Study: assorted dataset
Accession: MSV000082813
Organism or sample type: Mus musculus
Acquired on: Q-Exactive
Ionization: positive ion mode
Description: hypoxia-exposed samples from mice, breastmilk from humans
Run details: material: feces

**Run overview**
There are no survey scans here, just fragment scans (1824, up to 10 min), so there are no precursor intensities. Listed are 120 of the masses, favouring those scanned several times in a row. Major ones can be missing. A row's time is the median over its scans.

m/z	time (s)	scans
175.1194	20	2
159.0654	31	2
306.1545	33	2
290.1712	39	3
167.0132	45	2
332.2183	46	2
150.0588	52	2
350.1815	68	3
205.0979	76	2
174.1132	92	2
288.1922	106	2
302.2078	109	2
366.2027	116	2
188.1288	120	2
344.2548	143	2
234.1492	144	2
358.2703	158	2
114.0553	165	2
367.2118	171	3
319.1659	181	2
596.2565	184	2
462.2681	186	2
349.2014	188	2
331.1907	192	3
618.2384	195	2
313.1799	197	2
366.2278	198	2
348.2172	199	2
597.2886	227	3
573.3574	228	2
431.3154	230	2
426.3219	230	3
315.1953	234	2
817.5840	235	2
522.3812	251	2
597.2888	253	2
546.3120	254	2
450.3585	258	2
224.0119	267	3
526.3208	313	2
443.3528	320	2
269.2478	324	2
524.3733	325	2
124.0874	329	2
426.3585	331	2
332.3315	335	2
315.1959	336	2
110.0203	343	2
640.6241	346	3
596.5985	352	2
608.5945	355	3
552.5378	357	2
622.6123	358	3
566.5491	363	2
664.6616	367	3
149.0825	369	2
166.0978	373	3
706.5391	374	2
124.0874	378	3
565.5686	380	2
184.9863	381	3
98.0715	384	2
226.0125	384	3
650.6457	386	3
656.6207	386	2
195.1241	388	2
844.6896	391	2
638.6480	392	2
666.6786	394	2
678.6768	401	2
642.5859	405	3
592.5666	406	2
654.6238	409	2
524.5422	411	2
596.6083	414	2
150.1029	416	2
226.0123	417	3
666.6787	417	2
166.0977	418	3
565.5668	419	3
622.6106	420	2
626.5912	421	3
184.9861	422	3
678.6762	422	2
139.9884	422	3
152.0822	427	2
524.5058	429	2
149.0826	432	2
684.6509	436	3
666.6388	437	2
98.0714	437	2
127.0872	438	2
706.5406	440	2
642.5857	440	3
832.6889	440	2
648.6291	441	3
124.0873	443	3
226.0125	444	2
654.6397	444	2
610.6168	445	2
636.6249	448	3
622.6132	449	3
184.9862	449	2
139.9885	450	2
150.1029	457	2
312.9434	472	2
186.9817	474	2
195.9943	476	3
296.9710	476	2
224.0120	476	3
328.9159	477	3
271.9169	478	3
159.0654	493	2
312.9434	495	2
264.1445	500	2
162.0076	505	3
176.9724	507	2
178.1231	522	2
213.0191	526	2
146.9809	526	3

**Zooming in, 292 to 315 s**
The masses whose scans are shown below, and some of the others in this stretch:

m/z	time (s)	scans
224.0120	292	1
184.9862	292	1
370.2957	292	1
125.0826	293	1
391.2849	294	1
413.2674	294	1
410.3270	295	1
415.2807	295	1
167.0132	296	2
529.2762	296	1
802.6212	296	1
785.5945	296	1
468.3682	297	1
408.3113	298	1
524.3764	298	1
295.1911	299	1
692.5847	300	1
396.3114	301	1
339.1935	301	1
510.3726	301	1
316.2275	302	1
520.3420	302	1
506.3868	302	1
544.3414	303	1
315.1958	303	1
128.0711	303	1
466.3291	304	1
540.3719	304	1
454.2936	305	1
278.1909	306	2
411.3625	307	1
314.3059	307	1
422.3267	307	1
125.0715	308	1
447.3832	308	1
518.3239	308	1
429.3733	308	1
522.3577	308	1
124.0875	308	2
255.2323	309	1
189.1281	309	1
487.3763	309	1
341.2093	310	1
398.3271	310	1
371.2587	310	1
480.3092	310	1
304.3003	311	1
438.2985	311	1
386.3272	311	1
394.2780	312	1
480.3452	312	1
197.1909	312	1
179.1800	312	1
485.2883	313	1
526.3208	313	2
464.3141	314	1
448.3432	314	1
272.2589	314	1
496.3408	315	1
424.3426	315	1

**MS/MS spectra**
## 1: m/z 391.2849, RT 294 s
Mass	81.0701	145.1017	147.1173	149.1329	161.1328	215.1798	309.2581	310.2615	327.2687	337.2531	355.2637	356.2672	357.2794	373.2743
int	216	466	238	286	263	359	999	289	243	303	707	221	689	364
[M+H]+, C24H38O4, CC(CCC(=O)O)C1CCC2C3CCC4CC(O)CCC4(C)C3CC(=O)C12C, 12-Ketolithocholic acid [level 2]. Class: Steroids and steroid derivatives.
Peaks:
- 81.0701 C6H9+
- 145.1017 C11H13+
- 147.1173 C11H15+
- 149.1329 C11H17+
- 161.1328 C12H17+
- 215.1798 C16H23+
- 309.2581 C23H33+
- 327.2687 C23H35O+
- 337.2531 C24H33O+
- 355.2637 C24H35O2+
- 373.2743 C24H37O3+

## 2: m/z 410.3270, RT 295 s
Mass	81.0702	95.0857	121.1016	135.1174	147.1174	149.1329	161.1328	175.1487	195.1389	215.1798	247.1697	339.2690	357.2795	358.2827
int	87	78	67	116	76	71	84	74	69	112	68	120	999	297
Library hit: Deoxycholic acid; C24H40O4; [M+NH4]+; C1(C(C)CCC(=O)O)CCC2C3CCC4CC(O)CCC4(C)C3CC(O)C12C. Ambiguous: ChenoDeoxyCholic acid (CC(CCC(=O)O)C1CCC2C3C(O)CC4CC(O)CCC4(C)C3CCC12C) fits too.
Peaks:
- 81.0702 C6H9+
- 95.0857 C7H11+
- 121.1016 C9H13+
- 135.1174 C10H15+
- 147.1174 C11H15+
- 149.1329 C11H17+
- 161.1328 C12H17+
- 175.1487 C13H19+
- 195.1389 C12H19O2+
- 215.1798 C16H23+
- 339.2690 C24H35O+
- 357.2795 C24H37O2+

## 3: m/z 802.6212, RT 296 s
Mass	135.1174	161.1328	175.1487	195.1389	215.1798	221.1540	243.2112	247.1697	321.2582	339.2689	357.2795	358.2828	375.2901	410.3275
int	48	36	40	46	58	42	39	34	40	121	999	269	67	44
Comes out with scan 2, and together they fit one molecule, C24H40O4, as [M+NH4]+ there and [2M+NH4]+ here. That would make the ion C48H84NO8+.
Peaks:
- 135.1174 C10H15+
- 175.1487 C13H19+
- 195.1389 C12H19O2+
- 215.1798 C16H23+
- 221.1540 C14H21O2+
- 321.2582 C24H33+
- 339.2689 C24H35O+
- 357.2795 C24H37O2+
- 375.2901 C24H39O3+
- 410.3275 C24H44NO4+

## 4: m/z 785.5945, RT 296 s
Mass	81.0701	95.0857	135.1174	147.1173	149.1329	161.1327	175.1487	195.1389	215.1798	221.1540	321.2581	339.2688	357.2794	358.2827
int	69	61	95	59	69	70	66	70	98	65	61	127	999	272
Elutes with scan 2, and the two masses fit one molecule, C24H40O4, as [M+NH4]+ there and [2M+H]+ here. So this ion is probably C48H81O8+.
Peaks:
- 81.0701 C6H9+
- 95.0857 C7H11+
- 135.1174 C10H15+
- 147.1173 C11H15+
- 149.1329 C11H17+
- 161.1327 C12H17+
- 175.1487 C13H19+
- 195.1389 C12H19O2+
- 215.1798 C16H23+
- 221.1540 C14H21O2+
- 321.2581 C24H33+
- 339.2688 C24H35O+
- 357.2794 C24H37O2+

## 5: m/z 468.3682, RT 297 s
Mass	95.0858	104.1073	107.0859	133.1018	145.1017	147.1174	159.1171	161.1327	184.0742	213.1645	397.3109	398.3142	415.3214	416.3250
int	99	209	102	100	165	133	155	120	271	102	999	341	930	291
Ion formula C27H50NO5+; adduct and structure open. (p = 1.00). Likely class: Steroids and steroid derivatives.
Peaks:
- 95.0858 C7H11+
- 107.0859 C8H11+
- 133.1018 C10H13+
- 145.1017 C11H13+
- 147.1174 C11H15+
- 159.1171 C12H15+
- 161.1327 C12H17+
- 213.1645 C16H21+
- 397.3109 C27H41O2+
- 415.3214 C27H43O3+

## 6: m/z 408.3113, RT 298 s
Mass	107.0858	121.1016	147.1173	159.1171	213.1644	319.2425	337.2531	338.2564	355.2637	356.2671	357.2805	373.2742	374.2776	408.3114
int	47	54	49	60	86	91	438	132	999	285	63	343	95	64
[M+NH4]+ of C24H38O4; a weak lead is 7alpha-hydroxy-3-oxo-5beta-cholan-24-oate, CC(CCC(=O)O)C1CCC2C3C(O)CC4CC(=O)CCC4(C)C3CCC12C or something close to it. (p = 0.68). Likely class: Steroids and steroid derivatives.
Peaks:
- 107.0858 C8H11+
- 121.1016 C9H13+
- 147.1173 C11H15+
- 159.1171 C12H15+
- 213.1644 C16H21+
- 319.2425 C24H31+
- 337.2531 C24H33O+
- 355.2637 C24H35O2+
- 373.2742 C24H37O3+
- 408.3114 precursor

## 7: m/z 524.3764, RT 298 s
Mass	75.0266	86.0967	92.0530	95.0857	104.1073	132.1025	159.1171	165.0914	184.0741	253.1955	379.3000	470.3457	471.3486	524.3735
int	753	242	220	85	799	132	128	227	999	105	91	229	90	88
Precursor loses 3 H2O to 470.3457. Small ions: 159.1171 C12H15+, 132.1025 C6H14NO2+, 104.1073 C5H14NO+, 95.0857 C7H11+, 86.0967 C5H12N+. Formula candidates: C30H54NO4S+ 0.34. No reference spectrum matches.

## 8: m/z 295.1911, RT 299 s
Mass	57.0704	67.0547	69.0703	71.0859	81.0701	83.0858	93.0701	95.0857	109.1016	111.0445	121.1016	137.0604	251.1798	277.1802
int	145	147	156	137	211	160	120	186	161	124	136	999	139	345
Ion formula C17H27O4+; adduct and structure open. (p = 0.99).
Peaks:
- 57.0704 C4H9+
- 67.0547 C5H7+
- 69.0703 C5H9+
- 71.0859 C5H11+
- 81.0701 C6H9+
- 83.0858 C6H11+
- 93.0701 C7H9+
- 95.0857 C7H11+
- 109.1016 C8H13+
- 111.0445 C6H7O2+
- 121.1016 C9H13+
- 137.0604 C8H9O2+
- 277.1802 C17H25O3+

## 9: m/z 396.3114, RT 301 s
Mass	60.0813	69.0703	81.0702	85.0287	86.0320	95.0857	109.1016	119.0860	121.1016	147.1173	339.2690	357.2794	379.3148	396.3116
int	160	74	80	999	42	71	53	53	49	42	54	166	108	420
Ion formula C23H42NO4+; adduct and structure open. (p = 1.00).
Peaks:
- 60.0813 C3H10N+
- 69.0703 C5H9+
- 81.0702 C6H9+
- 85.0287 C4H5O2+
- 95.0857 C7H11+
- 109.1016 C8H13+
- 119.0860 C9H11+
- 121.1016 C9H13+
- 147.1173 C11H15+
- 396.3116 precursor

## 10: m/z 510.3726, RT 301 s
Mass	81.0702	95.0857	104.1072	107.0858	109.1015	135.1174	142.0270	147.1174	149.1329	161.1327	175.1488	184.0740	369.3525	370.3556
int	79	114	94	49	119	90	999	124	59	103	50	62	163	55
Ion formula C29H53NO4P+; adduct and structure open. (p = 1.00). Likely class: Steroids and steroid derivatives.
Peaks:
- 81.0702 C6H9+
- 95.0857 C7H11+
- 104.1072 C5H14NO+
- 107.0858 C8H11+
- 109.1015 C8H13+
- 135.1174 C10H15+
- 142.0270 C2H9NO4P+
- 147.1174 C11H15+
- 149.1329 C11H17+
- 161.1327 C12H17+
- 175.1488 C13H19+
- 184.0740 C5H15NO4P+
- 369.3525 C27H45+

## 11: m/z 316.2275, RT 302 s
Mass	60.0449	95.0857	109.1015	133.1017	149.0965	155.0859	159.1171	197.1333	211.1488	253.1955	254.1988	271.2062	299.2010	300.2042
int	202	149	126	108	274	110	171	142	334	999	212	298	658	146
Ion formula C20H30NO2+; adduct and structure open. (p = 0.99).
Peaks:
- 95.0857 C7H11+
- 109.1015 C8H13+
- 133.1017 C10H13+
- 149.0965 C10H13O+
- 155.0859 C12H11+
- 159.1171 C12H15+
- 197.1333 C15H17+
- 211.1488 C16H19+
- 253.1955 C19H25+
- 271.2062 C19H27O+
- 299.2010 C20H27O2+

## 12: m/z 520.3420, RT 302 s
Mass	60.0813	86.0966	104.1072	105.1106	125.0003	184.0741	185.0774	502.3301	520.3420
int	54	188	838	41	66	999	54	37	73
Fragments are those of a lysophosphatidylcholine. Mass fits LPC 18:2, C26H50NO7P, as [M+H]+.
Peaks:
- 60.0813 C3H10N+
- 86.0966 C5H12N+
- 104.1072 C5H14NO+
- 125.0003 C2H6O4P+
- 184.0741 C5H15NO4P+
- 520.3420 precursor

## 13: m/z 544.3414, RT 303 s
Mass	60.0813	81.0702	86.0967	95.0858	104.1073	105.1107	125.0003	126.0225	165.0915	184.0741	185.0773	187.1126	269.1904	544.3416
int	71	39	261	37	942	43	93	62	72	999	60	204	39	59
LPC 20:4, C28H50NO7P, [M+H]+; lysophosphatidylcholine by its class-specific fragments. Double-bond position and branching are not determined.
Peaks:
- 60.0813 C3H10N+
- 86.0967 C5H12N+
- 104.1073 C5H14NO+
- 125.0003 C2H6O4P+
- 165.0915 C10H13O2+
- 184.0741 C5H15NO4P+
- 187.1126 C13H15O+
- 544.3416 precursor

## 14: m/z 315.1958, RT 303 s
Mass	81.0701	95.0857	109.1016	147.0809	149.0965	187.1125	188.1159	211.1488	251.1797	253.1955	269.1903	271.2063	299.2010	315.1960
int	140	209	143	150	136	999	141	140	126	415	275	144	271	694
Ion formula C20H27O3+; adduct and structure open. (p = 1.00). Likely class: Prenol lipids.
Peaks:
- 81.0701 C6H9+
- 95.0857 C7H11+
- 109.1016 C8H13+
- 147.0809 C10H11O+
- 149.0965 C10H13O+
- 187.1125 C13H15O+
- 211.1488 C16H19+
- 251.1797 C19H23+
- 253.1955 C19H25+
- 269.1903 C19H25O+
- 271.2063 C19H27O+
- 315.1960 precursor

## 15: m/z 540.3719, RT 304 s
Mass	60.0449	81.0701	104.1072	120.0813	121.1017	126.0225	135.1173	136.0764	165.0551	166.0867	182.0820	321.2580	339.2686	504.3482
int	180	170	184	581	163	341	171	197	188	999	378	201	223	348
Level 2: Phenylalanine conjugated chenodeoxycholic acid | C33H49NO5 | [M+H]+ | CC(CCC(=O)NC(Cc1ccccc1)C(=O)O)C1CCC2C3C(O)CC4CC(O)CCC4(C)C3CCC12C. (Steroids and steroid derivatives).
Peaks:
- 81.0701 C6H9+
- 104.1072 C5H14NO+
- 120.0813 C8H10N+ phenylalanine immonium
- 121.1017 C9H13+
- 135.1173 C10H15+
- 136.0764 C8H10NO+
- 165.0551 C9H9O3+
- 166.0867 C9H12NO2+ (*NC(Cc1ccccc1)C(=O)O)
- 182.0820 C9H12NO3+
- 321.2580 C24H33+
- 339.2686 C24H35O+
- 504.3482 C33H46NO3+

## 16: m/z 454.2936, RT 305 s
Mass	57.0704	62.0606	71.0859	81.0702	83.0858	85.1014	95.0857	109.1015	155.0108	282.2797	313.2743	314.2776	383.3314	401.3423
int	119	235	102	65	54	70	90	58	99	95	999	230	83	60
lysophosphatidylethanolamine; LPE 16:0; C21H44NO7P; [M+H]+.
Peaks:
- 57.0704 C4H9+
- 62.0606 C2H8NO+
- 71.0859 C5H11+
- 81.0702 C6H9+
- 83.0858 C6H11+
- 85.1014 C6H13+
- 95.0857 C7H11+
- 109.1015 C8H13+
- 155.0108 C3H8O5P+
- 282.2797 C18H36NO+
- 313.2743 C19H37O3+

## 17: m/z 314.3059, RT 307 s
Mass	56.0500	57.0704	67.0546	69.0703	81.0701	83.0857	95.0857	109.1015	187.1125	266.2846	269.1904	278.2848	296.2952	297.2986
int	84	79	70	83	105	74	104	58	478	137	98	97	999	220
Likely formula C19H39NO2 ([M+H]+, ion C19H40NO2+). (p = 0.98).
Peaks:
- 56.0500 C3H6N+
- 57.0704 C4H9+
- 67.0546 C5H7+
- 69.0703 C5H9+
- 81.0701 C6H9+
- 83.0857 C6H11+
- 95.0857 C7H11+
- 109.1015 C8H13+
- 266.2846 C18H36N+
- 278.2848 C19H36N+
- 296.2952 C19H38NO+

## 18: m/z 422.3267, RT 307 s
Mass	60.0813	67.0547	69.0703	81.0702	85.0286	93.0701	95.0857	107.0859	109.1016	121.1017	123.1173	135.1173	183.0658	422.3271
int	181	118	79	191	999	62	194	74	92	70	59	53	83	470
Ion formula C25H44NO4+; adduct and structure open. (p = 1.00). Likely class: Fatty Acyls.
Peaks:
- 60.0813 C3H10N+
- 67.0547 C5H7+
- 69.0703 C5H9+
- 81.0702 C6H9+
- 85.0286 C4H5O2+
- 93.0701 C7H9+
- 95.0857 C7H11+
- 107.0859 C8H11+
- 109.1016 C8H13+
- 121.1017 C9H13+
- 123.1173 C9H15+
- 135.1173 C10H15+
- 183.0658 C9H11O4+
- 422.3271 precursor

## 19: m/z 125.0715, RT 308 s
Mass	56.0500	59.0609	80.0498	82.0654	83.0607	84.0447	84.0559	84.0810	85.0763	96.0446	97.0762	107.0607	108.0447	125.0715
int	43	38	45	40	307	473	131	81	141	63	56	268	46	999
Ion formula C6H9N2O+; adduct and structure open. (p = 1.00).
Peaks:
- 56.0500 C3H6N+
- 59.0609 C2H7N2+
- 80.0498 C5H6N+
- 82.0654 C5H8N+
- 83.0607 C4H7N2+
- 84.0447 C4H6NO+
- 96.0446 C5H6NO+
- 97.0762 C5H9N2+
- 107.0607 C6H7N2+
- 108.0447 C6H6NO+
- 125.0715 precursor

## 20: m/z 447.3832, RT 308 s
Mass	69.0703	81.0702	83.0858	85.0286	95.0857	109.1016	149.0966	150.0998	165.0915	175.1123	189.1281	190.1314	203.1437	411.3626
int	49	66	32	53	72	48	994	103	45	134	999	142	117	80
Likely formula C29H50O3 ([M+H]+, ion C29H51O3+). (p = 0.83).
Peaks:
- 69.0703 C5H9+
- 81.0702 C6H9+
- 85.0286 C4H5O2+
- 95.0857 C7H11+
- 109.1016 C8H13+
- 149.0966 C10H13O+
- 165.0915 C10H13O2+
- 175.1123 C12H15O+
- 189.1281 C13H17O+
- 203.1437 C14H19O+
- 411.3626 C29H47O+

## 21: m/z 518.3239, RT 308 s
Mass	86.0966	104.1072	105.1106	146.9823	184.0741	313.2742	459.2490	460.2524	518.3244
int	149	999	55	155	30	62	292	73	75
Lipid LPC 16:0 (C24H50NO7P, [M+Na]+), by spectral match. Belongs to lysophosphatidylcholine.
Peaks:
- 86.0966 C5H12N+
- 104.1072 C5H14NO+
- 146.9823 C2H5NaO4P+
- 313.2742 C19H37O3+
- 459.2490 C21H41NaO7P+
- 518.3244 precursor

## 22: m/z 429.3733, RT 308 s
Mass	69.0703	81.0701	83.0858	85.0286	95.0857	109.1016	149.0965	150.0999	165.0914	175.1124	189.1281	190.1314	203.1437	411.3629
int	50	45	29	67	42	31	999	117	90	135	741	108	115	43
Ion formula C29H49O2+; adduct and structure open. (p = 1.00).
Peaks:
- 69.0703 C5H9+
- 81.0701 C6H9+
- 85.0286 C4H5O2+
- 95.0857 C7H11+
- 149.0965 C10H13O+
- 165.0914 C10H13O2+
- 175.1124 C12H15O+
- 189.1281 C13H17O+
- 203.1437 C14H19O+
- 411.3629 C29H47O+

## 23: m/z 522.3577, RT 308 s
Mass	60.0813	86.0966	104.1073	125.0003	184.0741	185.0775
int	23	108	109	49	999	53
[M+H]+ of LPC 18:1, C26H52NO7P (rule-based lipid annotation).
Peaks:
- 86.0966 C5H12N+
- 104.1073 C5H14NO+
- 125.0003 C2H6O4P+
- 184.0741 C5H15NO4P+

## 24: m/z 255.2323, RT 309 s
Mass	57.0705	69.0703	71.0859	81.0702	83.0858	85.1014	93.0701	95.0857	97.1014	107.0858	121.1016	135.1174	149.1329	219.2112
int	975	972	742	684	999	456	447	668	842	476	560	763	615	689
Ion formula C16H31O2+; adduct and structure open. (p = 1.00). Likely class: Fatty Acyls. Possibly formed in the source.
Peaks:
- 57.0705 C4H9+
- 69.0703 C5H9+
- 71.0859 C5H11+
- 81.0702 C6H9+
- 83.0858 C6H11+
- 85.1014 C6H13+
- 93.0701 C7H9+
- 95.0857 C7H11+
- 97.1014 C7H13+
- 107.0858 C8H11+
- 121.1016 C9H13+
- 135.1174 C10H15+
- 219.2112 C16H27+

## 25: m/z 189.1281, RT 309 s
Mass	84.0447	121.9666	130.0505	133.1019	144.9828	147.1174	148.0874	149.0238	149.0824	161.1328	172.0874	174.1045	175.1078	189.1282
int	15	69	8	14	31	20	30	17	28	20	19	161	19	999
Likely formula C13H16O ([M+H]+, ion C13H17O+).

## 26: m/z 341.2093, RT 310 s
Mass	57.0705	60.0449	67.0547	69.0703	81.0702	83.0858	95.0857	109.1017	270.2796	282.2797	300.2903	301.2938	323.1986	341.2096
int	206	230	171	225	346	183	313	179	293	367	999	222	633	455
Best ion formula, uncertain: C20H30NaO3+. A better scan would help confirm this.

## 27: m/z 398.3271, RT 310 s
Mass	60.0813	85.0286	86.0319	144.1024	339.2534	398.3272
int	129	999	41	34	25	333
Ion formula C23H44NO4+; adduct and structure open. (p = 1.00). Likely class: Fatty Acyls.
Peaks:
- 60.0813 C3H10N+
- 85.0286 C4H5O2+
- 398.3272 precursor

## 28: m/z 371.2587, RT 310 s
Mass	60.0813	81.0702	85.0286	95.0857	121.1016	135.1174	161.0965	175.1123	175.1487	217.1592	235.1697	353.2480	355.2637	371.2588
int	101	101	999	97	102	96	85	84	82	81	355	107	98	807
Ion formula C24H35O3+; adduct and structure open. (p = 1.00). Likely class: Steroids and steroid derivatives.
Peaks:
- 81.0702 C6H9+
- 85.0286 C4H5O2+
- 95.0857 C7H11+
- 121.1016 C9H13+
- 135.1174 C10H15+
- 161.0965 C11H13O+
- 175.1123 C12H15O+
- 175.1487 C13H19+
- 217.1592 C15H21O+
- 235.1697 C15H23O2+
- 353.2480 C24H33O2+
- 371.2588 precursor

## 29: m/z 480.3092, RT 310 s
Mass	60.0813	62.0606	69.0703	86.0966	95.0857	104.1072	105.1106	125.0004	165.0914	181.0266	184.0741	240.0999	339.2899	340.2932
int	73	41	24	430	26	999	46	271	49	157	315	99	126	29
Ion formula C23H47NO7P+; adduct and structure open. (p = 1.00). Likely class: Glycerophospholipids.
Peaks:
- 60.0813 C3H10N+
- 62.0606 C2H8NO+
- 86.0966 C5H12N+
- 104.1072 C5H14NO+
- 125.0004 C2H6O4P+
- 165.0914 C10H13O2+
- 181.0266 C5H10O5P+
- 184.0741 C5H15NO4P+
- 240.0999 C8H19NO5P+
- 339.2899 C21H39O3+

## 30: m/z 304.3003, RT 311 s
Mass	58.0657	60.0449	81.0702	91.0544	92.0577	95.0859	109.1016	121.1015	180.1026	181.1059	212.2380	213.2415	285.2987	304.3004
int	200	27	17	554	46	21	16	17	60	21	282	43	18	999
[M]+ of C21H38N: Benzododecinium, CCCCCCCCCCCC[N+](C)(C)Cc1ccccc1, or an isomer much like it. (p = 0.93). Likely class: Benzene and substituted derivatives.
Peaks:
- 58.0657 C3H8N+
- 91.0544 C7H7+
- 212.2380 C14H30N+
- 304.3004 precursor

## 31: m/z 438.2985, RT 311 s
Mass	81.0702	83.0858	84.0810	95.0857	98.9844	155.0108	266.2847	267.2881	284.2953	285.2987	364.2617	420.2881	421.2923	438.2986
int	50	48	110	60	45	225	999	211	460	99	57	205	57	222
Tentative: LPE O-16:1 (C21H44NO6P, [M+H]+).
Peaks:
- 81.0702 C6H9+
- 83.0858 C6H11+
- 84.0810 C5H10N+
- 95.0857 C7H11+
- 98.9844 H4O4P+
- 155.0108 C3H8O5P+
- 266.2847 C18H36N+
- 284.2953 C18H38NO+
- 364.2617 C18H39NO4P+
- 420.2881 C21H43NO5P+
- 438.2986 precursor

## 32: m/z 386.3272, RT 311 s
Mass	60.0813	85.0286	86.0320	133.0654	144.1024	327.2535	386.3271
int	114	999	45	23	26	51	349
CAR 15:0, C22H43NO4, [M+H]+; acylcarnitine by its class-specific fragments.
Peaks:
- 60.0813 C3H10N+
- 85.0286 C4H5O2+
- 327.2535 C19H35O4+
- 386.3271 precursor

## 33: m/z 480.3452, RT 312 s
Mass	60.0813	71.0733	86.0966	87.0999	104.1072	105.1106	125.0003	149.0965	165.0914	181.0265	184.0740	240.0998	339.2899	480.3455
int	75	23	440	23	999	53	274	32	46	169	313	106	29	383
Ion formula C24H51NO6P+; adduct and structure open. (p = 1.00). Likely class: Glycerophospholipids.
Peaks:
- 60.0813 C3H10N+
- 86.0966 C5H12N+
- 104.1072 C5H14NO+
- 125.0003 C2H6O4P+
- 165.0914 C10H13O2+
- 181.0265 C5H10O5P+
- 184.0740 C5H15NO4P+
- 240.0998 C8H19NO5P+
- 480.3455 precursor

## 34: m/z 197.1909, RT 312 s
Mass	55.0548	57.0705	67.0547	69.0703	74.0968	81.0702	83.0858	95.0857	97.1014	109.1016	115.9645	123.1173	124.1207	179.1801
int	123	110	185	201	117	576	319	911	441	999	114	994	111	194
Ion formula C13H25O+; adduct and structure open. (p = 0.92).
Peaks:
- 55.0548 C4H7+
- 57.0705 C4H9+
- 67.0547 C5H7+
- 69.0703 C5H9+
- 81.0702 C6H9+
- 83.0858 C6H11+
- 95.0857 C7H11+
- 97.1014 C7H13+
- 109.1016 C8H13+
- 123.1173 C9H15+
- 179.1801 C13H23+

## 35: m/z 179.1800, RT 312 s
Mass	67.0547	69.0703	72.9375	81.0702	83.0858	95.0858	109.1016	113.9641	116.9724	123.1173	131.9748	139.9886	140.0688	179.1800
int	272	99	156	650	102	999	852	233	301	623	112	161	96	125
Ion formula C13H23+; adduct and structure open. (p = 0.99).
Peaks:
- 67.0547 C5H7+
- 69.0703 C5H9+
- 81.0702 C6H9+
- 83.0858 C6H11+
- 95.0858 C7H11+
- 109.1016 C8H13+
- 123.1173 C9H15+
- 179.1800 precursor

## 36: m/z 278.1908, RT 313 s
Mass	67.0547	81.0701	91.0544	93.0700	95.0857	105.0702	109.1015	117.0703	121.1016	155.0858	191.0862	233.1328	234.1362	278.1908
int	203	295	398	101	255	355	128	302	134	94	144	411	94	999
Ion formula C20H24N+; adduct and structure open. (p = 1.00).
Peaks:
- 67.0547 C5H7+
- 81.0701 C6H9+
- 91.0544 C7H7+
- 93.0700 C7H9+
- 95.0857 C7H11+
- 105.0702 C8H9+
- 109.1015 C8H13+
- 117.0703 C9H9+
- 121.1016 C9H13+
- 155.0858 C12H11+
- 191.0862 C15H11+
- 233.1328 C18H17+
- 278.1908 precursor

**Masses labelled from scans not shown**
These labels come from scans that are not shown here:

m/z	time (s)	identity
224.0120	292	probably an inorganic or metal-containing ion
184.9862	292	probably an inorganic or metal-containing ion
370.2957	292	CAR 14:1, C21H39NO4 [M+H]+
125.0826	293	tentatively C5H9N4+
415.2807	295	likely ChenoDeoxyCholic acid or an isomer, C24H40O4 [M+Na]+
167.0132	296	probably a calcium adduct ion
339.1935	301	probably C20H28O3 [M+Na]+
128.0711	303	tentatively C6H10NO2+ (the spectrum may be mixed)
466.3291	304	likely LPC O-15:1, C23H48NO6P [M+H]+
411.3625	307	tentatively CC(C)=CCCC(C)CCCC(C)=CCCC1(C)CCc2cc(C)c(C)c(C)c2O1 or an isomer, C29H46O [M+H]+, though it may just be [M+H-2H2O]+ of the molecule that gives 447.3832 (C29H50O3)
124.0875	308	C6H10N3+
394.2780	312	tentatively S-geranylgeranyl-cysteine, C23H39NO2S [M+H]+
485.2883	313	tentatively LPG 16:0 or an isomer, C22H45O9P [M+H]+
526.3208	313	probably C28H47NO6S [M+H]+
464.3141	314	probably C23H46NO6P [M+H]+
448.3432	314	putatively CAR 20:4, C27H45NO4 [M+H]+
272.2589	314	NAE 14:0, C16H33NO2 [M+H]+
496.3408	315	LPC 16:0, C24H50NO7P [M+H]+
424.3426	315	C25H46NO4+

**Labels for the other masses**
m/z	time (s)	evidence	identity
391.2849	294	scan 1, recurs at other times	putatively 12-Ketolithocholic acid, C24H38O4 [M+H]+ (perhaps background, or a peak's tail)
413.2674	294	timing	probably [M+Na]+ of the molecule that gives 408.3113 (tentatively 7alpha-hydroxy-3-oxo-5beta-cholan-24-oate or an isomer)
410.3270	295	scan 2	putatively Deoxycholic acid or an isomer, C24H40O4 [M+NH4]+
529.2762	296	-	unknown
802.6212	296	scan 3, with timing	probably [2M+NH4]+ of the molecule that gives 410.3270 (putatively Deoxycholic acid or an isomer)
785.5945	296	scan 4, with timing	probably [2M+H]+ of the molecule that gives 410.3270 (putatively Deoxycholic acid or an isomer)
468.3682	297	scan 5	C27H50NO5+
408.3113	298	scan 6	tentatively 7alpha-hydroxy-3-oxo-5beta-cholan-24-oate or an isomer, C24H38O4 [M+NH4]+
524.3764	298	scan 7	unknown
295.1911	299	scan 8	C17H27O4+
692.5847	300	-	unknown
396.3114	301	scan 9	C23H42NO4+
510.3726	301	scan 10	C29H53NO4P+
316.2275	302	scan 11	C20H30NO2+
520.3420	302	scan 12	LPC 18:2, C26H50NO7P [M+H]+
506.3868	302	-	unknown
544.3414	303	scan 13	LPC 20:4, C28H50NO7P [M+H]+
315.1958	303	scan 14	C20H27O3+
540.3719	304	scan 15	putatively Phenylalanine conjugated chenodeoxycholic acid, C33H49NO5 [M+H]+
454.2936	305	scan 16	LPE 16:0, C21H44NO7P [M+H]+
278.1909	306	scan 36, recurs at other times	C20H24N+ (perhaps background, or a peak's tail)
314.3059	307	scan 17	probably C19H39NO2 [M+H]+
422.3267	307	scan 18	C25H44NO4+
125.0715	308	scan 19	C6H9N2O+
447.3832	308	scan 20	probably C29H50O3 [M+H]+
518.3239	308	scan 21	putatively LPC 16:0, C24H50NO7P [M+Na]+
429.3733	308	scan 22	C29H49O2+
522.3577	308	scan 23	LPC 18:1, C26H52NO7P [M+H]+
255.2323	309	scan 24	C16H31O2+
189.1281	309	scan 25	probably C13H16O [M+H]+
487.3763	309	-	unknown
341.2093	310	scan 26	tentatively C20H30NaO3+
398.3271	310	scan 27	C23H44NO4+
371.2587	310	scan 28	C24H35O3+
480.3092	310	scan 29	C23H47NO7P+
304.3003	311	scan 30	Benzododecinium or an isomer, C21H38N [M]+, usually a lab contaminant
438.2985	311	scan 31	tentatively LPE O-16:1 or an isomer, C21H44NO6P [M+H]+
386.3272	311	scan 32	CAR 15:0, C22H43NO4 [M+H]+
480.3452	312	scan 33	C24H51NO6P+
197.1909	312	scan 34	C13H25O+
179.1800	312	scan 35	C13H23+

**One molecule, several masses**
- At 295 s, 3 masses probably come from one molecule, putatively Deoxycholic acid or an isomer (C24H40O4): 410.3270 [M+NH4]+, 785.5945 [2M+H]+ and 802.6212 [2M+NH4]+.
- At 298 s, 2 masses probably come from one molecule, tentatively 7alpha-hydroxy-3-oxo-5beta-cholan-24-oate or an isomer (C24H38O4): 408.3113 [M+NH4]+ and 413.2674 [M+Na]+.